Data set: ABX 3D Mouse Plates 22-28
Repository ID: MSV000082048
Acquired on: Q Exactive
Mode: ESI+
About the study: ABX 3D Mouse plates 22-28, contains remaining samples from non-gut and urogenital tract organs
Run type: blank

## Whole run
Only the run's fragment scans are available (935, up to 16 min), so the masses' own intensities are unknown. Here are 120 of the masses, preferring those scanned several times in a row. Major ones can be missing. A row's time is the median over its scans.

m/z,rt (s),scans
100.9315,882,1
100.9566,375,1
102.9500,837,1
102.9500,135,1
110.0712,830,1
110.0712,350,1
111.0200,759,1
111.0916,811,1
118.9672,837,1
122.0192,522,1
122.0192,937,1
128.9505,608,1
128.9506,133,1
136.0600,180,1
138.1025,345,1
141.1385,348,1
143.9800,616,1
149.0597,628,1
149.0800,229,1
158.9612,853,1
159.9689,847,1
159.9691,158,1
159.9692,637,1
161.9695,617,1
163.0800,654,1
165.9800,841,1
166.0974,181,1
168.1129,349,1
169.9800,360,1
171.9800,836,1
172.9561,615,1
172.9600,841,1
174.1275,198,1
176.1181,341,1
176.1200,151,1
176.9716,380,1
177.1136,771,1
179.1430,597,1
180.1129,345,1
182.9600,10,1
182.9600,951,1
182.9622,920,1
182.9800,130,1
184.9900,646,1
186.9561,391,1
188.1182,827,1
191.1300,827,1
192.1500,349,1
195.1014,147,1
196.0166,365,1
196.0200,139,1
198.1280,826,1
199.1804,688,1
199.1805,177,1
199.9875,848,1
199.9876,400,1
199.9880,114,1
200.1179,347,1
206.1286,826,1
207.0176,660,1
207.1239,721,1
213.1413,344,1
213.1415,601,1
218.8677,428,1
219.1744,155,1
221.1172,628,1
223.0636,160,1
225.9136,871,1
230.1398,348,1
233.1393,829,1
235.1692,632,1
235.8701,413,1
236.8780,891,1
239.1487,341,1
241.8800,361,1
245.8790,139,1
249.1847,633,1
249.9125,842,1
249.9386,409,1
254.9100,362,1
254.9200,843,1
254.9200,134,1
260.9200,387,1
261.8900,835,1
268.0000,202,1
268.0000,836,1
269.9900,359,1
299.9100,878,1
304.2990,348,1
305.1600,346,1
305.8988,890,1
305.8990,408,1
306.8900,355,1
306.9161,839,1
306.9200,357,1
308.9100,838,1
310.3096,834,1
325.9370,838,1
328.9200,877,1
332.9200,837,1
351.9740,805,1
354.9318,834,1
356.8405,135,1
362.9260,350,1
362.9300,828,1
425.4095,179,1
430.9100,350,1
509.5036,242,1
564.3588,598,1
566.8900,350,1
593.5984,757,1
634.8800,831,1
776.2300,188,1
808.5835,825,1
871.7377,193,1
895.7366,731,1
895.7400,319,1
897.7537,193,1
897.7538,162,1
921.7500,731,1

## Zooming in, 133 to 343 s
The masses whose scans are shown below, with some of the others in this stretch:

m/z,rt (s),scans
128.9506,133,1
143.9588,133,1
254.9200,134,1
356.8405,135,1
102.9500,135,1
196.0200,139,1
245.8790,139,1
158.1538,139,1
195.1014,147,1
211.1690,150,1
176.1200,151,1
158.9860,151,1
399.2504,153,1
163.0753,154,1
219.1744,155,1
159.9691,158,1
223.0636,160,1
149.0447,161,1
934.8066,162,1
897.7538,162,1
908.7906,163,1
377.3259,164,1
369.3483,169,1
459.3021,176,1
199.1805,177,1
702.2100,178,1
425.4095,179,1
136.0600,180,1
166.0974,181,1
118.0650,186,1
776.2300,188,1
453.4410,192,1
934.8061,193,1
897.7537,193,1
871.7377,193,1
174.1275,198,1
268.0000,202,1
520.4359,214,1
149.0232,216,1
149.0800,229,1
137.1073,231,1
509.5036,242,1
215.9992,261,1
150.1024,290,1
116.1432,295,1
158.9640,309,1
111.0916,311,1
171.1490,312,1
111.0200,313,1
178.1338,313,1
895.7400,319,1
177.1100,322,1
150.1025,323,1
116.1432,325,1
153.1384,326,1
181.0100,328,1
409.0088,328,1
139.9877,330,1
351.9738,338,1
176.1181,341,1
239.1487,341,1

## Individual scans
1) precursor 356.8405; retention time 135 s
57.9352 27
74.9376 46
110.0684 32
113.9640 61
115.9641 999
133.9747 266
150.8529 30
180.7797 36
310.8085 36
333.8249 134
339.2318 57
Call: Reads as inorganic or metal-containing ion. (p = 0.80)

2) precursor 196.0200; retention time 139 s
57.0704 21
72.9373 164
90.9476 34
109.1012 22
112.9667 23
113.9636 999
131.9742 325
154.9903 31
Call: Reads as inorganic or metal-containing ion. (p = 0.80)

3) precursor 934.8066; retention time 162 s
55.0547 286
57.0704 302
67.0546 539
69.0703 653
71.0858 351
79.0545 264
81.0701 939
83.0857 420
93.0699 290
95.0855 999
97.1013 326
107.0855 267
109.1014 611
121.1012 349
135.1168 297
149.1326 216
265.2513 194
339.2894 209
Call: Unassigned.

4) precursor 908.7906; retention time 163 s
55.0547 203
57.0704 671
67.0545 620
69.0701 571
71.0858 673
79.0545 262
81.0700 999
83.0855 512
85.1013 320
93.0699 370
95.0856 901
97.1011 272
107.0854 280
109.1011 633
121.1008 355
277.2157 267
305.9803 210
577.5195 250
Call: Not annotated.

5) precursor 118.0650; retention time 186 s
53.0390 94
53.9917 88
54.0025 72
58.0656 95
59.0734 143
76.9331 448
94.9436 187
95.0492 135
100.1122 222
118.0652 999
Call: Ion formula C8H8N+; adduct and structure open.

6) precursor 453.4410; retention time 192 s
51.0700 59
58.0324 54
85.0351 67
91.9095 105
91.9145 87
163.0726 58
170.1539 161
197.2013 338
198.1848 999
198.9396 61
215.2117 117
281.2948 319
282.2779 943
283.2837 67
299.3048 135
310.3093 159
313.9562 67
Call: C28H57N2O2+; most likely C28H56N2O2 as [M+H]+. No structure assigned. (p = 0.97).
Chance of each structure for C28H56N2O2 [M+H]+:
CCCCCCCCCCCCCCCC(=O)NCCNC(=O)CCCCCCCCC (in silico) 0.21
other 0.79
Peaks:
170.1539: C10H20NO+
197.2013: C12H25N2+
198.1848: C12H24NO+
215.2117: C12H27N2O+
281.2948: C18H37N2+ (C10H20O2 lost)
282.2779: C18H36NO+ (C10H21NO lost)
299.3048: C18H39N2O+ (C10H18O lost)
310.3093: C20H40NO+ (C8H17NO lost)

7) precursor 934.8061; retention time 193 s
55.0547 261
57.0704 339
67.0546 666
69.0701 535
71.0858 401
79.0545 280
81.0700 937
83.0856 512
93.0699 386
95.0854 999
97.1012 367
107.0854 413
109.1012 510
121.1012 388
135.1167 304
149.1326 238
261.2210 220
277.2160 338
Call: Unknown.

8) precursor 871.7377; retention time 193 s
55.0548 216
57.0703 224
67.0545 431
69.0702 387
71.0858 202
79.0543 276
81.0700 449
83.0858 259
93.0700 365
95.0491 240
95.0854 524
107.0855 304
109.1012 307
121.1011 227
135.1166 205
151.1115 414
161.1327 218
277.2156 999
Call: Ion formula probably C55H99O7+. Another ion of the same compound would help confirm this. (p = 0.76).
Peaks:
55.0548: C4H7+
57.0703: C4H9+
67.0545: C5H7+
69.0702: C5H9+
71.0858: C5H11+
79.0543: C6H7+
81.0700: C6H9+
83.0858: C6H11+
93.0700: C7H9+
95.0491: C6H7O+
95.0854: C7H11+
107.0855: C8H11+
109.1012: C8H13+
121.1011: C9H13+
135.1166: C10H15+
151.1115: C10H15O+
161.1327: C12H17+
277.2156: C18H29O2+

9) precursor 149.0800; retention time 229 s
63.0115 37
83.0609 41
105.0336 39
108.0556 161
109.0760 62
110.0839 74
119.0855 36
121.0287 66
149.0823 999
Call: Not annotated.

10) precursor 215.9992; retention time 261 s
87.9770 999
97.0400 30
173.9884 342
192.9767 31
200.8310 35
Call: Reads as inorganic or metal-containing ion. (p = 0.65)

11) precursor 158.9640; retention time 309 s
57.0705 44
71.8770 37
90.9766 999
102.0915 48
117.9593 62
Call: Reads as salt cluster ion. (p = 0.80)

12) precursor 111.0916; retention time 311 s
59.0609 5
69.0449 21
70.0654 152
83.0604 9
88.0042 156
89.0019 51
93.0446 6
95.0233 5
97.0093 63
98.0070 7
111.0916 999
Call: Ion formula C6H11N2+; adduct and structure open.

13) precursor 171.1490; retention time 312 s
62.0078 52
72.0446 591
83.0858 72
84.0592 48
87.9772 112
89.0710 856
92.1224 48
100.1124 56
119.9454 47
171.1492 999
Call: C9H19N2O+; most likely C9H18N2O as [M+H]+. No structure assigned. (p = 0.88).
Chance of each structure for C9H18N2O [M+H]+:
3-Cyclohexyl-1,1-dimethylurea, CN(C)C(=O)NC1CCCCC1 0.14
other 0.86
Peaks:
72.0446: C3H6NO+ (C6H13N lost)
83.0858: C6H11+ (C3H8N2O lost)
89.0710: C3H9N2O+ (C6H10 lost)
100.1124: C6H14N+ (C3H5NO lost)
171.1492: precursor

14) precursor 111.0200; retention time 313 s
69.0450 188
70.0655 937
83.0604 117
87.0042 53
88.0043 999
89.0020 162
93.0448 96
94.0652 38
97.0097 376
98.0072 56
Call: Not annotated.

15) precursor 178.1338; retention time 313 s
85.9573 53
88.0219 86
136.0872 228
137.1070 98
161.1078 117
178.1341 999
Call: Ion formula probably C10H16N3+. (p = 0.78).
Peaks:
136.0872: C7H10N3+ (C3H6 lost)
137.1070: C8H13N2+ (C2H3N lost)
161.1078: C10H13N2+ (NH3 lost)
178.1341: precursor

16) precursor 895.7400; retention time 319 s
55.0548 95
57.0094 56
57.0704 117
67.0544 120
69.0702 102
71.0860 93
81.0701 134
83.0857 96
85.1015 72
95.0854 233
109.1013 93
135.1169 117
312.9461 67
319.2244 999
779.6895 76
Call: Ion formula probably C55H100NaO7+.
Peaks:
55.0548: C4H7+
57.0704: C4H9+
67.0544: C5H7+
69.0702: C5H9+
71.0860: C5H11+
81.0701: C6H9+
83.0857: C6H11+
85.1015: C6H13+
95.0854: C7H11+
109.1013: C8H13+
135.1169: C10H15+
319.2244: C18H32NaO3+

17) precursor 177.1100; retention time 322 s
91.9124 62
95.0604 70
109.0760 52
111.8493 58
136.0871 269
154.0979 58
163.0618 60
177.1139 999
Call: Not annotated.

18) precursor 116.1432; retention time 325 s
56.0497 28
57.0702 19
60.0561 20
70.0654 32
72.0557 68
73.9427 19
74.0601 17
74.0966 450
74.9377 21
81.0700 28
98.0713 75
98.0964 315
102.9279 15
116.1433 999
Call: C7H18N+; most likely C7H17N as [M+H]+. No structure assigned.

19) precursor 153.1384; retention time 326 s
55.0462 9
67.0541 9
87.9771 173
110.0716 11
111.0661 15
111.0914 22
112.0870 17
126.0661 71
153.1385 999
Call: Ion formula probably C9H17N2+. A better scan would help confirm this.

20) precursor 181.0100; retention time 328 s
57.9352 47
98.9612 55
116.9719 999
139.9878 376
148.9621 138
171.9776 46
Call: Reads as inorganic or metal-containing ion. (p = 0.80)

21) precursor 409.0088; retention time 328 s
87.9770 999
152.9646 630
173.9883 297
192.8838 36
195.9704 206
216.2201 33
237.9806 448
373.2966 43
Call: Reads as inorganic or metal-containing ion. (p = 0.80)

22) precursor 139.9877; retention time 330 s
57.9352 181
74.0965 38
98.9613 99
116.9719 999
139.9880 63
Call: Reads as nickel adduct ion (NiC4H6N2+). (p = 0.60)

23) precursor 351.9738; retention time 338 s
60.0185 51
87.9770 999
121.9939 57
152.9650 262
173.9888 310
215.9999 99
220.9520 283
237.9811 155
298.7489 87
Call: Reads as inorganic or metal-containing ion. (p = 0.80)

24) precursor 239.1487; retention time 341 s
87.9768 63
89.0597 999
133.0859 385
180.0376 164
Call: [M+H]+ of C10H22O6; best candidate, uncertain: pentaethylene glycol, OCCOCCOCCOCCOCCO. (p = 0.65).
Chance of each structure for C10H22O6 [M+H]+:
pentaethylene glycol, OCCOCCOCCOCCOCCO 0.65
other 0.35
Peaks:
89.0597: C4H9O2+ (C6H14O4 lost)
133.0859: C6H13O3+ (C4H10O3 lost)

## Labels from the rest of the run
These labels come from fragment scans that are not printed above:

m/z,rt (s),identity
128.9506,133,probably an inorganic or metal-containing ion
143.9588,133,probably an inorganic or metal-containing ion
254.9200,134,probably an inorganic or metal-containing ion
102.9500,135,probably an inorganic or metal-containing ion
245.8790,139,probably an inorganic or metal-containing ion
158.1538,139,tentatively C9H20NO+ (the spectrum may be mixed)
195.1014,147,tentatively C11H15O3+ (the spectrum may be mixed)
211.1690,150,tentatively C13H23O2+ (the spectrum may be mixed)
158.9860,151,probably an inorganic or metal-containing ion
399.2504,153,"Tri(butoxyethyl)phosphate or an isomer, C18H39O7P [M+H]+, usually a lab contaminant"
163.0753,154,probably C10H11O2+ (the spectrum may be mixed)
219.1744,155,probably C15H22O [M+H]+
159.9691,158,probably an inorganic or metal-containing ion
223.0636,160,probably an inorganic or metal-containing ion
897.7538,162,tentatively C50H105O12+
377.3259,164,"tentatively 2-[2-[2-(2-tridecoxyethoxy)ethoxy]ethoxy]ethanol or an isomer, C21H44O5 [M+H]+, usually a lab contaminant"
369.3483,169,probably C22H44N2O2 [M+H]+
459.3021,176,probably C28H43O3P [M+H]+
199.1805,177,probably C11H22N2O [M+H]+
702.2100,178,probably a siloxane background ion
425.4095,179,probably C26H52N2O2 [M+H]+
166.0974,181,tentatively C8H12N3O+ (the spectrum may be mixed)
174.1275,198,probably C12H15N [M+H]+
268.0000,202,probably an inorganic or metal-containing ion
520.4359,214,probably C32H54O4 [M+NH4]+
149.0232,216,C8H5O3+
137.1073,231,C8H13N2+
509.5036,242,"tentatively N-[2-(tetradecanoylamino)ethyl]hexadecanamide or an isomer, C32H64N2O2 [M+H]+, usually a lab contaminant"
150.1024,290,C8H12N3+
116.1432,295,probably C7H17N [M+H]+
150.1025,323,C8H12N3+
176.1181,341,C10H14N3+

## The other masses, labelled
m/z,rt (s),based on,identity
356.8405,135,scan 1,probably an inorganic or metal-containing ion
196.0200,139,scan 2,probably an inorganic or metal-containing ion
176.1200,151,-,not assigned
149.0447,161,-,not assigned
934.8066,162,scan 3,not assigned
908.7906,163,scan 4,not assigned
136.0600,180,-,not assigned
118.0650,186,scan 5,probably C8H8N+
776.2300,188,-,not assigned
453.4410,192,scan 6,probably C28H56N2O2 [M+H]+
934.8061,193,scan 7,not assigned
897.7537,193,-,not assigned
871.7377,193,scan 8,tentatively C55H99O7+
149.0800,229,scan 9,not assigned
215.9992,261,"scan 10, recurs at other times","probably an inorganic or metal-containing ion (perhaps background, or a peak's tail)"
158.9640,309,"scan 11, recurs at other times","probably a salt cluster ion (perhaps background, or a peak's tail)"
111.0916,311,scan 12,probably C6H11N2+
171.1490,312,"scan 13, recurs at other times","probably C9H18N2O [M+H]+ (perhaps background, or a peak's tail)"
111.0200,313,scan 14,not assigned
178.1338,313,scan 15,tentatively C10H16N3+
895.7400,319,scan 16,tentatively C55H100NaO7+
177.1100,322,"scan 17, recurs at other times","not assigned (perhaps background, or a peak's tail)"
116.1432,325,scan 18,probably C7H17N [M+H]+
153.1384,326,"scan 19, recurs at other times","tentatively C9H17N2+ (perhaps background, or a peak's tail)"
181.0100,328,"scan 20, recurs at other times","probably an inorganic or metal-containing ion (perhaps background, or a peak's tail)"
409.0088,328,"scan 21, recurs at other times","probably an inorganic or metal-containing ion (perhaps background, or a peak's tail)"
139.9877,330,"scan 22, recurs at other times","probably a nickel adduct ion (perhaps background, or a peak's tail)"
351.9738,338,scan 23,probably an inorganic or metal-containing ion
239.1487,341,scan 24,"tentatively pentaethylene glycol, C10H22O6 [M+H]+, usually a lab contaminant"